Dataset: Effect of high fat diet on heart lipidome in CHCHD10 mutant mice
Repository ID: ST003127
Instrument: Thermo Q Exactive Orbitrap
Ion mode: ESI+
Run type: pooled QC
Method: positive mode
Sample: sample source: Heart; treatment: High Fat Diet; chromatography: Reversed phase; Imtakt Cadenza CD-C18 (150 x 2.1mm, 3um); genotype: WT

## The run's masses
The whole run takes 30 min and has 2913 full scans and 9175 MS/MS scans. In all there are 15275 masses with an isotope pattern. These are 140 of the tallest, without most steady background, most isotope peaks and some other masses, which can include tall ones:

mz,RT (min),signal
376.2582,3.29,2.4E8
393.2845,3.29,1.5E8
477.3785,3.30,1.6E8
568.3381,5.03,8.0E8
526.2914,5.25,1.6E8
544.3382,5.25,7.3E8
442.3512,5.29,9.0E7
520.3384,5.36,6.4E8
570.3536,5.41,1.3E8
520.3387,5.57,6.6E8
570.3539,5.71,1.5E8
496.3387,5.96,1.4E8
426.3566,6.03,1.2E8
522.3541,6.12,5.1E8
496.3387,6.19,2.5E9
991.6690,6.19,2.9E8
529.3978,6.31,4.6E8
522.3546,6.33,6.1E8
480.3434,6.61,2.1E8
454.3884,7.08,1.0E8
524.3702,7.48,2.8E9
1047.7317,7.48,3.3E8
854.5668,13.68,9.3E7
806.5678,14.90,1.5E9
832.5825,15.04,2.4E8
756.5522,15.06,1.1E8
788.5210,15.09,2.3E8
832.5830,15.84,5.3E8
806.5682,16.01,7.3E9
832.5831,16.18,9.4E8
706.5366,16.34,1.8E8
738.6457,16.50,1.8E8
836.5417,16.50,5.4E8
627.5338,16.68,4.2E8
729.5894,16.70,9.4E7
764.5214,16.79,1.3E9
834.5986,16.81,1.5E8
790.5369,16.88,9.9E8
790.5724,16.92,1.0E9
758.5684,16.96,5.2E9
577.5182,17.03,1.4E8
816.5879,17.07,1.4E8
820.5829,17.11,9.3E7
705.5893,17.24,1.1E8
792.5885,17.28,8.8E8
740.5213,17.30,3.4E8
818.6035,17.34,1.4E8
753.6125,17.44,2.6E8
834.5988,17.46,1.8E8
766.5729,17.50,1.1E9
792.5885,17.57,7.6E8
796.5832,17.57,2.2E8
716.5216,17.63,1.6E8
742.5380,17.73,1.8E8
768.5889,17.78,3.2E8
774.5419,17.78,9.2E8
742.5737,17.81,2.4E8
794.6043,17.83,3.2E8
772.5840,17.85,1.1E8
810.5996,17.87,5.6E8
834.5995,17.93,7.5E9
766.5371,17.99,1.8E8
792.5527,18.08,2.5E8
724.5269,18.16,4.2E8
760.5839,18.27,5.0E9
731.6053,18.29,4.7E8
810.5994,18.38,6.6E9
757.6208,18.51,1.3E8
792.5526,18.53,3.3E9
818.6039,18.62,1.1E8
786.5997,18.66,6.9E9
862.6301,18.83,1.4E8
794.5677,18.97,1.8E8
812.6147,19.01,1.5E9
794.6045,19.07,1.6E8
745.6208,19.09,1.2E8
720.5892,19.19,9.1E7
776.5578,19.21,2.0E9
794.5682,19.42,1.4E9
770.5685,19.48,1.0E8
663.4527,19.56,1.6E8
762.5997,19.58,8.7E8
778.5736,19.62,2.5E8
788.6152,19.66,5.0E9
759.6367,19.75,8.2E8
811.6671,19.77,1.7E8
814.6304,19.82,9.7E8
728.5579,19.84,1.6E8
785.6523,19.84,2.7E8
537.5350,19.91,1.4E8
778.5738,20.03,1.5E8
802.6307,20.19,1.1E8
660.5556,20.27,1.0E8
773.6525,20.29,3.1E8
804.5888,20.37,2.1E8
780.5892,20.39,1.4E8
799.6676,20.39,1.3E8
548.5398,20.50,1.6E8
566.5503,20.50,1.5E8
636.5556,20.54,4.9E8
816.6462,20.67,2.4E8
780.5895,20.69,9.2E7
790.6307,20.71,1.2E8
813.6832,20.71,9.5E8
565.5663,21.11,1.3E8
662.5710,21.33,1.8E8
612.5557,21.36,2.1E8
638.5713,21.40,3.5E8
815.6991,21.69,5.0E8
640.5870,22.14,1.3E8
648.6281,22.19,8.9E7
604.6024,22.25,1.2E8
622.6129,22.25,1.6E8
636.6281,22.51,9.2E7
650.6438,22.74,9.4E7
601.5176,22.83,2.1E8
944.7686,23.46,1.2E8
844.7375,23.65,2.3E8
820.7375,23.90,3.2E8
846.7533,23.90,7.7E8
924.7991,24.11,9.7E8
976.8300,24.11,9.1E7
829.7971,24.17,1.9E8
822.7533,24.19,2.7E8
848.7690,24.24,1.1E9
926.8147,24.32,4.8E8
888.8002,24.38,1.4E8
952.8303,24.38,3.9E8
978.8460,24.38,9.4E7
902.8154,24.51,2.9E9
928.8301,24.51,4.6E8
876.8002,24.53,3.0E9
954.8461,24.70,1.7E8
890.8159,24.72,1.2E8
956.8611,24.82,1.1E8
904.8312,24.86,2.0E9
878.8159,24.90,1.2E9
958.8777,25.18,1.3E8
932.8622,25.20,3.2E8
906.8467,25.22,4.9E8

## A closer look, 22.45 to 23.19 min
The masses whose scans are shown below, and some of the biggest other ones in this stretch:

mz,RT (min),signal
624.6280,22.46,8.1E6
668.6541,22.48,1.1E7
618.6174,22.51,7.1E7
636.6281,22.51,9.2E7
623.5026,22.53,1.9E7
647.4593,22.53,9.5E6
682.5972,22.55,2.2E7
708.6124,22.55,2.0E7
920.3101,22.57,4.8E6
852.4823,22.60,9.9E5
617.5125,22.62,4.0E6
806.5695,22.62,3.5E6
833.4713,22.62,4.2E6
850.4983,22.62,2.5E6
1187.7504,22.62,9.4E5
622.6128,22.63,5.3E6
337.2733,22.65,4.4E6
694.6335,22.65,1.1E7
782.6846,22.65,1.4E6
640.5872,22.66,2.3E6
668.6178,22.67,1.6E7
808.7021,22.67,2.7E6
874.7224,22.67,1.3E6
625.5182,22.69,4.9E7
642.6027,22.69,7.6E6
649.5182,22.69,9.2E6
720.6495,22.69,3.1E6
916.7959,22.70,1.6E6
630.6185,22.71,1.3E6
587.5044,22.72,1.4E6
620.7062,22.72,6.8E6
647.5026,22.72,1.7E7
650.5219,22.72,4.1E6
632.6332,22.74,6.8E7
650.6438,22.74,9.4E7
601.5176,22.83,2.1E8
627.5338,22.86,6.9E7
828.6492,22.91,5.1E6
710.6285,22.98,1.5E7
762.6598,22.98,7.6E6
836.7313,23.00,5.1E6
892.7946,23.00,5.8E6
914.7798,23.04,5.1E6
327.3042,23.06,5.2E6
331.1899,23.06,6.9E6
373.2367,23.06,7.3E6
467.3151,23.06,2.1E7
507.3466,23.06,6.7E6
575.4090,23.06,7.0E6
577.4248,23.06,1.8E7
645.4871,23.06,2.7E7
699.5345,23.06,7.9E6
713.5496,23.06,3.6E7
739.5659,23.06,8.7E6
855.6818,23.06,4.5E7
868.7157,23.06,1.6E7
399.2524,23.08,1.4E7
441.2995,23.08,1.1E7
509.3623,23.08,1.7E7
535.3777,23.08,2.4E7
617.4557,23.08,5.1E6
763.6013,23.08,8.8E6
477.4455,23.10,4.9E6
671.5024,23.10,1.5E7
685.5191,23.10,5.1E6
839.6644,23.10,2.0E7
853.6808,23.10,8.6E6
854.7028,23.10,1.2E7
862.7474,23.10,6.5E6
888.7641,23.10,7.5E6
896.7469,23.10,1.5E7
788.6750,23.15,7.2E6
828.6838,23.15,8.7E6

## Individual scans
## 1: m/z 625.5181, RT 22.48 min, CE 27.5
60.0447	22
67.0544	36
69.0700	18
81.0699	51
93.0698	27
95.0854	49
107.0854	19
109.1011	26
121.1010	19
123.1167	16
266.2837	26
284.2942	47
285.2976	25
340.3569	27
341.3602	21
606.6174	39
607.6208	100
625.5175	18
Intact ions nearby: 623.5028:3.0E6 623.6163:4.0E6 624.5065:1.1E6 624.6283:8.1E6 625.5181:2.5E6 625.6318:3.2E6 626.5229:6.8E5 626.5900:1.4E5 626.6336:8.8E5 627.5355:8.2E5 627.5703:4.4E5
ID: Tentative composition C41H69O4+. The call may need more than this one scan. The spectrum may be mixed.
Peak formulas, by exact mass: 625.5175 C41H69O4+ (precursor); 123.1167 C9H15+; 121.1010 C9H13+; 109.1011 C8H13+; 107.0854 C8H11+; 95.0854 C7H11+; 93.0698 C7H9+; 81.0699 C6H9+; 69.0700 C5H9+; 67.0544 C5H7+

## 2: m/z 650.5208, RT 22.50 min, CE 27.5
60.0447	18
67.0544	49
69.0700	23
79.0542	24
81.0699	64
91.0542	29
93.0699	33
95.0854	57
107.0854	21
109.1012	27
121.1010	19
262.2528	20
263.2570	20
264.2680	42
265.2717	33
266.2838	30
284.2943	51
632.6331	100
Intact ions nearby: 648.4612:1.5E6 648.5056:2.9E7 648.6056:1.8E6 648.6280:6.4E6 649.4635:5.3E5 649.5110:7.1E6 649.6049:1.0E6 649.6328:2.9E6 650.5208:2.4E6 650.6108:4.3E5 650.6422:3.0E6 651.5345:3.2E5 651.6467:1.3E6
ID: Small ions: 121.1010 C9H13+, 109.1012 C8H13+, 107.0854 C8H11+, 95.0854 C7H11+, 93.0699 C7H9+, 91.0542 C7H7+, 81.0699 C6H9+, 79.0542 C6H7+, 69.0700 C5H9+, 67.0544 C5H7+, 60.0447 C2H6NO+. Possible markers: 91.0542 (benzyl or tropylium). The spectrum may be mixed.

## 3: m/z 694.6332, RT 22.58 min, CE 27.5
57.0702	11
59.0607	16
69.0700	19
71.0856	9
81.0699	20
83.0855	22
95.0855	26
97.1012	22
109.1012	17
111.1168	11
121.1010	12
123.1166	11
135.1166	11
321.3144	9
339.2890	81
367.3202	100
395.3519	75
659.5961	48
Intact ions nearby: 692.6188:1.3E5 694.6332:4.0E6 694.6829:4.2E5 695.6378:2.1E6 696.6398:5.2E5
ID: [M+NH4]+ of DG 40:2, C43H80O5 (rule-based lipid annotation).
Peak formulas, by exact mass: 659.5961 C43H79O4+ (loss of H2O + NH3); 395.3519 C25H47O3+; 367.3202 C23H43O3+; 339.2890 C21H39O3+; 321.3144 C22H41O+; 135.1166 C10H15+; 123.1166 C9H15+; 121.1010 C9H13+; 111.1168 C8H15+; 109.1012 C8H13+; 97.1012 C7H13+; 95.0855 C7H11+; 83.0855 C6H11+; 81.0699 C6H9+; 71.0856 C5H11+; 69.0700 C5H9+; 57.0702 C4H9+

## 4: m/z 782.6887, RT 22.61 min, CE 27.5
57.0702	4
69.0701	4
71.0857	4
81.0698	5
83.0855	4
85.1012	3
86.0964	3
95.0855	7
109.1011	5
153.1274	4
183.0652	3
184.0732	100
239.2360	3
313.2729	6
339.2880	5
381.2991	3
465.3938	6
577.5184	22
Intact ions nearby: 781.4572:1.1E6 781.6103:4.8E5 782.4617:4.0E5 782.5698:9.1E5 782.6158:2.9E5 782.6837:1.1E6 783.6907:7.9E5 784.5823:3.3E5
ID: Small ions: 109.1011 C8H13+, 95.0855 C7H11+. The spectrum may be mixed.

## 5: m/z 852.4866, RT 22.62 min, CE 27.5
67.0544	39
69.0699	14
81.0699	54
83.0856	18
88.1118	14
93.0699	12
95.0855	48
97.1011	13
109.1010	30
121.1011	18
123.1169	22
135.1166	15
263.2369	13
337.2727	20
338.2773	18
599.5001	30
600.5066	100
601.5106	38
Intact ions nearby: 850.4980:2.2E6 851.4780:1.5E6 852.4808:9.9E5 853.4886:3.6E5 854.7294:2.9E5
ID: Small ions: 135.1166 C10H15+, 123.1169 C9H15+, 121.1011 C9H13+, 109.1010 C8H13+, 97.1011 C7H13+, 95.0855 C7H11+, 93.0699 C7H9+, 88.1118 C5H14N+, 83.0856 C6H11+, 81.0699 C6H9+, 69.0699 C5H9+, 67.0544 C5H7+.

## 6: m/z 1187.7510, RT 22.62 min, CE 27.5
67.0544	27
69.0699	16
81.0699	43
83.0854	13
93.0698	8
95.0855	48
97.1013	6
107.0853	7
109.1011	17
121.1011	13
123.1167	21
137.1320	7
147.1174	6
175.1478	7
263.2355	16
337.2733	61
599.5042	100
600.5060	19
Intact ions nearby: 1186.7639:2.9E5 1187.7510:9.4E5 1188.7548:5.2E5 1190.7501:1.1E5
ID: Tentative composition C63H113O16P2+.
Peak formulas, by exact mass: 337.2733 C21H37O3+; 175.1478 C13H19+; 147.1174 C11H15+; 137.1320 C10H17+; 123.1167 C9H15+; 121.1011 C9H13+; 109.1011 C8H13+; 107.0853 C8H11+; 97.1013 C7H13+; 95.0855 C7H11+; 93.0698 C7H9+; 83.0854 C6H11+; 81.0699 C6H9+; 69.0699 C5H9+; 67.0544 C5H7+

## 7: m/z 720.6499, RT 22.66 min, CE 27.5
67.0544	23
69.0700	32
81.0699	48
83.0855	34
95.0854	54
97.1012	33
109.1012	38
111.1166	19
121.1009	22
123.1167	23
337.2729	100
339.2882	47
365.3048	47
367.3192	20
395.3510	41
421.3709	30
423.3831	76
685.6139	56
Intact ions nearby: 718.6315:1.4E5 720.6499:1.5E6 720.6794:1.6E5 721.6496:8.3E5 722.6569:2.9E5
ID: The ion is C45H86NO5+. Likely class: Glycerolipids.
Peak formulas, by exact mass: 685.6139 C45H81O4+ (loss of H2O + NH3); 423.3831 C27H51O3+; 395.3510 C25H47O3+; 367.3192 C23H43O3+; 365.3048 C23H41O3+; 339.2882 C21H39O3+; 337.2729 C21H37O3+; 123.1167 C9H15+; 121.1009 C9H13+; 111.1166 C8H15+; 109.1012 C8H13+; 97.1012 C7H13+; 95.0854 C7H11+; 83.0855 C6H11+; 81.0699 C6H9+; 69.0700 C5H9+; 67.0544 C5H7+

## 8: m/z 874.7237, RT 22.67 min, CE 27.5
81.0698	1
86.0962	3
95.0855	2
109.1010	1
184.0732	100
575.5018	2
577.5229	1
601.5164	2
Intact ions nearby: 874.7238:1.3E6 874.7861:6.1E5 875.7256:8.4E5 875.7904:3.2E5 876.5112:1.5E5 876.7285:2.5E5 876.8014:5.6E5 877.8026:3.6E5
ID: Fragments are those of a phosphatidylcholine. Mass fits PC 42:0, C50H100NO8P, as [M+H]+.

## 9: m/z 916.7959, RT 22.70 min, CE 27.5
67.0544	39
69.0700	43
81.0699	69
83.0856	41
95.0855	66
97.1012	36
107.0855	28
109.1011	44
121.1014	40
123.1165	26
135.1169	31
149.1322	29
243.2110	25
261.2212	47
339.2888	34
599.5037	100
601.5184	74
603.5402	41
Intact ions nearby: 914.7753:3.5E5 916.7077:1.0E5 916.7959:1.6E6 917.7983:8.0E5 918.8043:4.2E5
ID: The ion is C57H106NO7+.
Peak formulas, by exact mass: 601.5184 C39H69O4+; 599.5037 C39H67O4+; 339.2888 C21H39O3+; 261.2212 C18H29O+; 243.2110 C18H27+; 149.1322 C11H17+; 135.1169 C10H15+; 123.1165 C9H15+; 121.1014 C9H13+; 109.1011 C8H13+; 107.0855 C8H11+; 97.1012 C7H13+; 95.0855 C7H11+; 83.0856 C6H11+; 81.0699 C6H9+; 69.0700 C5H9+; 67.0544 C5H7+

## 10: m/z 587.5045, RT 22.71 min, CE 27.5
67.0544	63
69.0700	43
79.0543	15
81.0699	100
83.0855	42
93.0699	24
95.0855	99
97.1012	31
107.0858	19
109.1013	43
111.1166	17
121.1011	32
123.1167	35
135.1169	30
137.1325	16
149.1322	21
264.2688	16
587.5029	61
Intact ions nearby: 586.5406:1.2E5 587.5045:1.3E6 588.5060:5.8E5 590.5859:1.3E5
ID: Tentative composition C38H67O4+.
Peak formulas, by exact mass: 587.5029 C38H67O4+ (precursor); 149.1322 C11H17+; 137.1325 C10H17+; 135.1169 C10H15+; 123.1167 C9H15+; 121.1011 C9H13+; 111.1166 C8H15+; 109.1013 C8H13+; 107.0858 C8H11+; 97.1012 C7H13+; 95.0855 C7H11+; 93.0699 C7H9+; 83.0855 C6H11+; 81.0699 C6H9+; 79.0543 C6H7+; 69.0700 C5H9+; 67.0544 C5H7+

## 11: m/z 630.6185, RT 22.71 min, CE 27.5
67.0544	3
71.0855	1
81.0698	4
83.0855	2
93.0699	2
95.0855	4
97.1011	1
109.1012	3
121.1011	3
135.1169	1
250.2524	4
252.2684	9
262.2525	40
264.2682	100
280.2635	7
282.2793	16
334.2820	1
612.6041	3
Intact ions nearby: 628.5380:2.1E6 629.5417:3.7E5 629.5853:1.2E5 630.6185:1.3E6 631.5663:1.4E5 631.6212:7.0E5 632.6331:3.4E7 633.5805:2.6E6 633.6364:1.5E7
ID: Lipid: Cer 42:2;O2 (C42H81NO3, [M+H-H2O]+). Only the total of carbons and double bonds is known.
Peak formulas, by exact mass: 282.2793 C18H36NO+; 280.2635 C18H34NO+; 264.2682 C18H34N+; 262.2525 C18H32N+; 252.2684 C17H34N+; 95.0855 C7H11+; 81.0698 C6H9+

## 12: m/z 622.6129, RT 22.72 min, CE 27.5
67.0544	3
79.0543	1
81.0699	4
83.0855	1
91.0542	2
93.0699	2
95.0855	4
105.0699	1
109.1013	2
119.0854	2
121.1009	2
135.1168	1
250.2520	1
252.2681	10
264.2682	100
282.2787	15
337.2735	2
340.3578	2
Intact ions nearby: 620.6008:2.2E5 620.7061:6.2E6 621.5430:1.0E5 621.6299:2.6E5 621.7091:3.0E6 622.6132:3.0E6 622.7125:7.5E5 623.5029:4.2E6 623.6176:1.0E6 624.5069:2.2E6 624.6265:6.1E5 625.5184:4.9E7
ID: [M+H]+ of Cer 18:1;O2/22:0, C40H79NO3 (rule-based lipid annotation).
Peak formulas, by exact mass: 282.2787 C18H36NO+; 264.2682 C18H34N+; 252.2681 C17H34N+; 81.0699 C6H9+

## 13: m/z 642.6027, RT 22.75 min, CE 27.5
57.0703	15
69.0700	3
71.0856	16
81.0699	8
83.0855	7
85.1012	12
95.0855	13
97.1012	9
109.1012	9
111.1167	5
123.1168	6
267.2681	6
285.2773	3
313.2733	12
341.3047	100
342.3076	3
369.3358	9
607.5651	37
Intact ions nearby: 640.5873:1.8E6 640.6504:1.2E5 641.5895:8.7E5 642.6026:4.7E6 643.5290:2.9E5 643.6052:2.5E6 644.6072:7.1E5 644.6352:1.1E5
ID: The fragments point to diacylglycerol: DG 18:0_18:0, C39H76O5, [M+NH4]+.
Peak formulas, by exact mass: 607.5651 C39H75O4+ (loss of H2O + NH3); 369.3358 C23H45O3+; 341.3047 C21H41O3+; 313.2733 C19H37O3+; 267.2681 C18H35O+; 123.1168 C9H15+; 111.1167 C8H15+; 109.1012 C8H13+; 97.1012 C7H13+; 95.0855 C7H11+; 85.1012 C6H13+; 83.0855 C6H11+; 81.0699 C6H9+; 71.0856 C5H11+; 57.0703 C4H9+

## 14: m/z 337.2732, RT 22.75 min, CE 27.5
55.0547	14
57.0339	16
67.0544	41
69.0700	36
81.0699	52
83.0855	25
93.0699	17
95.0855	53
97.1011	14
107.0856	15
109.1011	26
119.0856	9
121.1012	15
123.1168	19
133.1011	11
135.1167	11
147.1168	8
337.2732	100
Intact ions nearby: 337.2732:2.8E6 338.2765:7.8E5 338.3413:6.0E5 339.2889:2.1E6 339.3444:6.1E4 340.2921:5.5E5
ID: The ion is C21H37O3+.
Peak formulas, by exact mass: 337.2732 C21H37O3+ (precursor); 147.1168 C11H15+ (loss of C10H22O3); 135.1167 C10H15+; 133.1011 C10H13+; 123.1168 C9H15+; 121.1012 C9H13+; 119.0856 C9H11+; 109.1011 C8H13+; 107.0856 C8H11+; 97.1011 C7H13+; 95.0855 C7H11+; 93.0699 C7H9+; 83.0855 C6H11+; 81.0699 C6H9+; 69.0700 C5H9+; 67.0544 C5H7+; 57.0339 C3H5O+; 55.0547 C4H7+

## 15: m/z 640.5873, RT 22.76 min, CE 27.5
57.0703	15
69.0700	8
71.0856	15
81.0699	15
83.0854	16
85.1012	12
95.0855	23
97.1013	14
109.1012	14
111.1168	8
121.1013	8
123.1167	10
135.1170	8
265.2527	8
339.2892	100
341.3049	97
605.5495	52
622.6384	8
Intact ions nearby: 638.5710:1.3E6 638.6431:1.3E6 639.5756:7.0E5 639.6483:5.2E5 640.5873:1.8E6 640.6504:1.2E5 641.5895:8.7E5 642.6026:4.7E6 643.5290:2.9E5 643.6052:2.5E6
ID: Fragments are those of a diacylglycerol. Mass fits DG 18:0_18:1, C39H74O5, as [M+NH4]+. Chain lengths come from the fragments; sn-positions and double-bond positions are open.
Peak formulas, by exact mass: 605.5495 C39H73O4+ (loss of H2O + NH3); 341.3049 C21H41O3+; 339.2892 C21H39O3+; 265.2527 C18H33O+; 135.1170 C10H15+; 123.1167 C9H15+; 121.1013 C9H13+; 111.1168 C8H15+; 109.1012 C8H13+; 97.1013 C7H13+; 95.0855 C7H11+; 85.1012 C6H13+; 83.0854 C6H11+; 81.0699 C6H9+; 71.0856 C5H11+; 69.0700 C5H9+; 57.0703 C4H9+

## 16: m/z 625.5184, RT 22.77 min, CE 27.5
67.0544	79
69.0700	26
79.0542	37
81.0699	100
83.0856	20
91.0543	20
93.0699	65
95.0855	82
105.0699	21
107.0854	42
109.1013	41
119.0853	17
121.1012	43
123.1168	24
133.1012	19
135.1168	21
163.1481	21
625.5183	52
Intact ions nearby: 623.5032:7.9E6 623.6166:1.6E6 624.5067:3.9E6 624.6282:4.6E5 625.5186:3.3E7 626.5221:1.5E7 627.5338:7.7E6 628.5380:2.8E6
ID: The ion is C41H69O4+.
Peak formulas, by exact mass: 625.5183 C41H69O4+ (precursor); 163.1481 C12H19+; 135.1168 C10H15+; 133.1012 C10H13+; 123.1168 C9H15+; 121.1012 C9H13+; 119.0853 C9H11+; 109.1013 C8H13+; 107.0854 C8H11+; 105.0699 C8H9+; 95.0855 C7H11+; 93.0699 C7H9+; 91.0543 C7H7+; 83.0856 C6H11+; 81.0699 C6H9+; 79.0542 C6H7+; 69.0700 C5H9+; 67.0544 C5H7+

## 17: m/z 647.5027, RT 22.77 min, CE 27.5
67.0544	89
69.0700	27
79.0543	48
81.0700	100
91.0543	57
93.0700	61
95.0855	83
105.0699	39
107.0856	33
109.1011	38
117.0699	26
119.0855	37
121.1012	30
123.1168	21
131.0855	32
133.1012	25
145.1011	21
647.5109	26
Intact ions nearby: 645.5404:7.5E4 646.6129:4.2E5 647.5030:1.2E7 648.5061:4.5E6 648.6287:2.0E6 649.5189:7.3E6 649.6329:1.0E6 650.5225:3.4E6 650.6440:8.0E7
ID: The ion is C41H68NaO4+. Another ion of the same compound would help confirm this.
Peak formulas, by exact mass: 145.1011 C11H13+; 133.1012 C10H13+; 131.0855 C10H11+; 123.1168 C9H15+; 121.1012 C9H13+; 119.0855 C9H11+; 117.0699 C9H9+; 109.1011 C8H13+; 107.0856 C8H11+; 105.0699 C8H9+; 95.0855 C7H11+; 93.0700 C7H9+; 91.0543 C7H7+; 81.0700 C6H9+; 79.0543 C6H7+; 69.0700 C5H9+; 67.0544 C5H7+

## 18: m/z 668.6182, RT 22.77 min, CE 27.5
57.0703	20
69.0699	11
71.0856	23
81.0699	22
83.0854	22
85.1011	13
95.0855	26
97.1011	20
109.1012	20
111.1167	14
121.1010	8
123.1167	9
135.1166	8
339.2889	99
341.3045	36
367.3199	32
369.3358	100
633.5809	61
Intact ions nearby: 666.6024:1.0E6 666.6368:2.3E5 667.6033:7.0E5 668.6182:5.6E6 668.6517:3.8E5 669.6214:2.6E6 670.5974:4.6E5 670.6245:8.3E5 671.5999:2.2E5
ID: Level 3: DG 38:1 | C41H78O5 | [M+NH4]+.
Peak formulas, by exact mass: 633.5809 C41H77O4+ (loss of H2O + NH3); 369.3358 C23H45O3+; 367.3199 C23H43O3+; 341.3045 C21H41O3+; 339.2889 C21H39O3+; 135.1166 C10H15+; 123.1167 C9H15+; 121.1010 C9H13+; 111.1167 C8H15+; 109.1012 C8H13+; 97.1011 C7H13+; 95.0855 C7H11+; 85.1011 C6H13+; 83.0854 C6H11+; 81.0699 C6H9+; 71.0856 C5H11+; 69.0699 C5H9+; 57.0703 C4H9+

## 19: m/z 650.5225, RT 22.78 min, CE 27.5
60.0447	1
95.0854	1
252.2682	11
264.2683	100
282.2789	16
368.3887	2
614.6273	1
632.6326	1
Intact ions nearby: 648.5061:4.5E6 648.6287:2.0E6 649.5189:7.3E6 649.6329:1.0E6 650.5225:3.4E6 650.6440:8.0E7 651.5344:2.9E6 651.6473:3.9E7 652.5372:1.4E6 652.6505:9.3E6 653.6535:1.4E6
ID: No confident match or formula. The spectrum may be mixed.

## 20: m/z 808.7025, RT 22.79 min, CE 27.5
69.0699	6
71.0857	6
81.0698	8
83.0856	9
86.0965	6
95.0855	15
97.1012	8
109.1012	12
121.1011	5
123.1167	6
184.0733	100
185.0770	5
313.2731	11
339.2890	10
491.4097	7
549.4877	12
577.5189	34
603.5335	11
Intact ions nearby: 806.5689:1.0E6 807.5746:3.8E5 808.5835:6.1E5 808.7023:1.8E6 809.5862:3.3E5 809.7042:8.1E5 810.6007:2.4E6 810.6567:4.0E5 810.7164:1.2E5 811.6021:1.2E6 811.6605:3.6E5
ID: Small ions: 123.1167 C9H15+, 121.1011 C9H13+, 109.1012 C8H13+, 97.1012 C7H13+, 95.0855 C7H11+, 86.0965 C5H12N+, 83.0856 C6H11+, 81.0698 C6H9+, 71.0857 C5H11+, 69.0699 C5H9+.

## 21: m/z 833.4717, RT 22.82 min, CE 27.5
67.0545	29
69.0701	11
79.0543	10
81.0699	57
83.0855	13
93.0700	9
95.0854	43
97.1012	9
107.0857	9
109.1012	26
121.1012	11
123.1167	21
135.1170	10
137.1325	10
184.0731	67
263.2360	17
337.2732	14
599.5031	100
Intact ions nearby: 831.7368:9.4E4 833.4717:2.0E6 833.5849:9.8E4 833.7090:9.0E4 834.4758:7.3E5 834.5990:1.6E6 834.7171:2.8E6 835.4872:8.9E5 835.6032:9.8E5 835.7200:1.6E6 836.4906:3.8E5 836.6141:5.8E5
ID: Small ions: 137.1325 C10H17+, 135.1170 C10H15+, 123.1167 C9H15+, 121.1012 C9H13+, 109.1012 C8H13+, 107.0857 C8H11+, 97.1012 C7H13+, 95.0854 C7H11+, 93.0700 C7H9+, 83.0855 C6H11+, 81.0699 C6H9+, 79.0543 C6H7+, 69.0701 C5H9+, 67.0545 C5H7+.

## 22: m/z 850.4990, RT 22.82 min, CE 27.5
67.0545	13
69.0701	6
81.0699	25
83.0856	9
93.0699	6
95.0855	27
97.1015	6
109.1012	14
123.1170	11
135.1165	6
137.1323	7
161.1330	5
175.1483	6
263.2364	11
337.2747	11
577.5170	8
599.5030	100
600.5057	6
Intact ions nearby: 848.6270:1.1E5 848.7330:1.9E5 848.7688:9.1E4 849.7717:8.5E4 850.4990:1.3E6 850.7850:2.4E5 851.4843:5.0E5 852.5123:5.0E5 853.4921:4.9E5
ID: Small ions: 161.1330 C12H17+, 137.1323 C10H17+, 135.1165 C10H15+, 123.1170 C9H15+, 109.1012 C8H13+, 97.1015 C7H13+, 95.0855 C7H11+, 93.0699 C7H9+, 83.0856 C6H11+, 81.0699 C6H9+, 69.0701 C5H9+, 67.0545 C5H7+.

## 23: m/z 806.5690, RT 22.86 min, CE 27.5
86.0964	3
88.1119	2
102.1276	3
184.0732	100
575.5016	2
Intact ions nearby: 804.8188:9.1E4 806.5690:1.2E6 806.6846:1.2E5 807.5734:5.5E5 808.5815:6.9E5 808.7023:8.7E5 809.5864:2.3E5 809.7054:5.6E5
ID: Lipid: PC 38:6 (C46H80NO8P, [M+H]+).

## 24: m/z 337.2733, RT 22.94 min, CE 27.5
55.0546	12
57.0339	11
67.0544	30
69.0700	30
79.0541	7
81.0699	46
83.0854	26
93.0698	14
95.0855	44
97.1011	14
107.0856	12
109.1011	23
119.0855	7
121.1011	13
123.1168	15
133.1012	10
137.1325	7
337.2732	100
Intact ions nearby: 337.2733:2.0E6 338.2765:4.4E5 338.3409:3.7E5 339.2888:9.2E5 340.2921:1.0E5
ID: The ion is C21H37O3+. Possibly formed in the source.
Peak formulas, by exact mass: 337.2732 C21H37O3+ (precursor); 137.1325 C10H17+; 133.1012 C10H13+; 123.1168 C9H15+; 121.1011 C9H13+; 119.0855 C9H11+; 109.1011 C8H13+; 107.0856 C8H11+; 97.1011 C7H13+; 95.0855 C7H11+; 93.0698 C7H9+; 83.0854 C6H11+; 81.0699 C6H9+; 79.0541 C6H7+; 69.0700 C5H9+; 67.0544 C5H7+; 57.0339 C3H5O+; 55.0546 C4H7+

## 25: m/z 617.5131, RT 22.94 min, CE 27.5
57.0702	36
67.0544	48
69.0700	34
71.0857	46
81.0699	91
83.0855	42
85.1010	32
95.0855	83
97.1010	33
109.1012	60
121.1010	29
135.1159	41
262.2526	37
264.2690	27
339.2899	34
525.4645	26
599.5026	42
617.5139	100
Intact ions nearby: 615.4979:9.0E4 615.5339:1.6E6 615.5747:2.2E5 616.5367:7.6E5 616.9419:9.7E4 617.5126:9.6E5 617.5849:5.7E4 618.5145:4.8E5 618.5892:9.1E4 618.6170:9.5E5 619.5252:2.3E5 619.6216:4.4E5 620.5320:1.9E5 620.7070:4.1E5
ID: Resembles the [M+H]+ spectrum of DG 36:2 (m/z 621.5453); the precursor differs by -H4. Formula C39H68O5, [M+H]+. The formula is firmer than the structure.
Peak formulas, by exact mass: 617.5139 C39H69O5+ (precursor); 339.2899 C21H39O3+; 135.1159 C10H15+; 121.1010 C9H13+; 109.1012 C8H13+; 97.1010 C7H13+; 95.0855 C7H11+; 85.1010 C6H13+; 83.0855 C6H11+; 81.0699 C6H9+; 71.0857 C5H11+; 69.0700 C5H9+; 67.0544 C5H7+; 57.0702 C4H9+

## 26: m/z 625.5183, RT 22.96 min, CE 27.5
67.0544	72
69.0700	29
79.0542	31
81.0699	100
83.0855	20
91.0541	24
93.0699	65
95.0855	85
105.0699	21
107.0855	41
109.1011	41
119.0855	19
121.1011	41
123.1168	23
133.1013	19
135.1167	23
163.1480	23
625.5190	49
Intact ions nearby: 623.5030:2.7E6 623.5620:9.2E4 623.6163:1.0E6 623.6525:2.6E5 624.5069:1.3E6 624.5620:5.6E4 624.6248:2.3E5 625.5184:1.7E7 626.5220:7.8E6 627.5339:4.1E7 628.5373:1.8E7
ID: The ion is C41H69O4+.
Peak formulas, by exact mass: 625.5190 C41H69O4+ (precursor); 163.1480 C12H19+; 135.1167 C10H15+; 133.1013 C10H13+; 123.1168 C9H15+; 121.1011 C9H13+; 119.0855 C9H11+; 109.1011 C8H13+; 107.0855 C8H11+; 105.0699 C8H9+; 95.0855 C7H11+; 93.0699 C7H9+; 91.0541 C7H7+; 83.0855 C6H11+; 81.0699 C6H9+; 79.0542 C6H7+; 69.0700 C5H9+; 67.0544 C5H7+

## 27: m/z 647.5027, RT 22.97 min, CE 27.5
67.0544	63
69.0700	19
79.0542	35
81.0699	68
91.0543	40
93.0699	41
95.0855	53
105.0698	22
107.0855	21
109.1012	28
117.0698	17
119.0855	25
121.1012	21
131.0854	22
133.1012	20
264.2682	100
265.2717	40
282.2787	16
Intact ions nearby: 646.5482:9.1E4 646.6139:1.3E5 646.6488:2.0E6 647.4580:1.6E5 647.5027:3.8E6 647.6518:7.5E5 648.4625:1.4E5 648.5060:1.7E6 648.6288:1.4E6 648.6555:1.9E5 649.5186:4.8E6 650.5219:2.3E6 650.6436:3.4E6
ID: Tentative composition C43H67O4+. This scan alone may not settle the call.
Peak formulas, by exact mass: 133.1012 C10H13+; 131.0854 C10H11+; 121.1012 C9H13+; 119.0855 C9H11+; 117.0698 C9H9+; 109.1012 C8H13+; 107.0855 C8H11+; 105.0698 C8H9+; 95.0855 C7H11+; 93.0699 C7H9+; 91.0543 C7H7+; 81.0699 C6H9+; 79.0542 C6H7+; 69.0700 C5H9+; 67.0544 C5H7+

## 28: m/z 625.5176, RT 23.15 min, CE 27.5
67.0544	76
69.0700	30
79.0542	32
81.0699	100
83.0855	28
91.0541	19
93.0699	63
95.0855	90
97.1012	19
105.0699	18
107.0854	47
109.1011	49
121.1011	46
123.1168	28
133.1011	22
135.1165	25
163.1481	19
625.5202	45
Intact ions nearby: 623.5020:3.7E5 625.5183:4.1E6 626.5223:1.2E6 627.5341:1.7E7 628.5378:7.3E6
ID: The ion is C41H69O4+.
Peak formulas, by exact mass: 625.5202 C41H69O4+ (precursor); 163.1481 C12H19+; 135.1165 C10H15+; 133.1011 C10H13+; 123.1168 C9H15+; 121.1011 C9H13+; 109.1011 C8H13+; 107.0854 C8H11+; 105.0699 C8H9+; 97.1012 C7H13+; 95.0855 C7H11+; 93.0699 C7H9+; 91.0541 C7H7+; 83.0855 C6H11+; 81.0699 C6H9+; 79.0542 C6H7+; 69.0700 C5H9+; 67.0544 C5H7+

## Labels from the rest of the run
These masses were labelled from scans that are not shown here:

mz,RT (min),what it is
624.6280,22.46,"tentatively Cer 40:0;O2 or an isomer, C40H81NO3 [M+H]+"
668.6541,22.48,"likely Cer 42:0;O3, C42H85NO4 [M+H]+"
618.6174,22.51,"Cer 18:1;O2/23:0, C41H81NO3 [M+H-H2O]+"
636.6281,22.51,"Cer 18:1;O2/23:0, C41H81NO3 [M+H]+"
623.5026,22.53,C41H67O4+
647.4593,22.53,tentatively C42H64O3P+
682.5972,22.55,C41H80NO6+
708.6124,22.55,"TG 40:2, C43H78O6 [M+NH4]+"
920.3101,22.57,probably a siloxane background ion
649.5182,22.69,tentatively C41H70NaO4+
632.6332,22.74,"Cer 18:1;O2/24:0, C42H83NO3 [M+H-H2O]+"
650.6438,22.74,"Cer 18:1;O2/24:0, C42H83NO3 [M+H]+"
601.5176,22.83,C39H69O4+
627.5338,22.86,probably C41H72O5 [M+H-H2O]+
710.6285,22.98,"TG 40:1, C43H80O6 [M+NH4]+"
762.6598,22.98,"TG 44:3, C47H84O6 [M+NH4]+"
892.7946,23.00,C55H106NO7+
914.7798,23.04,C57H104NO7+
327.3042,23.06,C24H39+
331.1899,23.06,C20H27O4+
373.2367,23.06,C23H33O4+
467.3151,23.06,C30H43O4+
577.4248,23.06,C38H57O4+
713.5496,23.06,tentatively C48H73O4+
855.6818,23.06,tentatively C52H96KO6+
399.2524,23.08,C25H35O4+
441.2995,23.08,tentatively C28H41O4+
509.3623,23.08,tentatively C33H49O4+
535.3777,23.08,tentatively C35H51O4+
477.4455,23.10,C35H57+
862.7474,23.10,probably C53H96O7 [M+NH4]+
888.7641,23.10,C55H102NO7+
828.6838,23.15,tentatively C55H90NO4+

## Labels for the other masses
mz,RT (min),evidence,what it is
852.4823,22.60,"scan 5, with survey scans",probably an isotope peak of 851.4783
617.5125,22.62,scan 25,probably C39H68O5 [M+H]+
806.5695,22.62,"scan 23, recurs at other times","PC 38:6, C46H80NO8P [M+H]+ (perhaps background, or a peak's tail)"
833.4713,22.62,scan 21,not assigned
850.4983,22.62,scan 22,not assigned
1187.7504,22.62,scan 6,tentatively C63H113O16P2+
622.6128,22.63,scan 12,"Cer 18:1;O2/22:0, C40H79NO3 [M+H]+"
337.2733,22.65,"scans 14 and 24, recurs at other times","C21H37O3+ (perhaps background, or a peak's tail)"
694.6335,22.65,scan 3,"DG 40:2, C43H80O5 [M+NH4]+"
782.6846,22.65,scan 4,not assigned
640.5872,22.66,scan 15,"DG 18:0_18:1, C39H74O5 [M+NH4]+"
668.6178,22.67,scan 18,"DG 38:1, C41H78O5 [M+NH4]+"
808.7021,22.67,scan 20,not assigned
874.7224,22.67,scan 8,"PC 42:0, C50H100NO8P [M+H]+"
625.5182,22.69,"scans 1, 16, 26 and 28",tentatively C41H69O4+ (the spectrum may be mixed)
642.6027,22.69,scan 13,"DG 18:0_18:0, C39H76O5 [M+NH4]+"
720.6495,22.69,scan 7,C45H86NO5+
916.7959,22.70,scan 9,C57H106NO7+
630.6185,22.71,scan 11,"Cer 42:2;O2, C42H81NO3 [M+H-H2O]+"
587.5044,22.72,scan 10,tentatively C38H67O4+
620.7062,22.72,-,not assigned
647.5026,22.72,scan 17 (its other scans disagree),probably C41H68NaO4+
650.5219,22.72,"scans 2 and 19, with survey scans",probably an isotope peak of 649.5182
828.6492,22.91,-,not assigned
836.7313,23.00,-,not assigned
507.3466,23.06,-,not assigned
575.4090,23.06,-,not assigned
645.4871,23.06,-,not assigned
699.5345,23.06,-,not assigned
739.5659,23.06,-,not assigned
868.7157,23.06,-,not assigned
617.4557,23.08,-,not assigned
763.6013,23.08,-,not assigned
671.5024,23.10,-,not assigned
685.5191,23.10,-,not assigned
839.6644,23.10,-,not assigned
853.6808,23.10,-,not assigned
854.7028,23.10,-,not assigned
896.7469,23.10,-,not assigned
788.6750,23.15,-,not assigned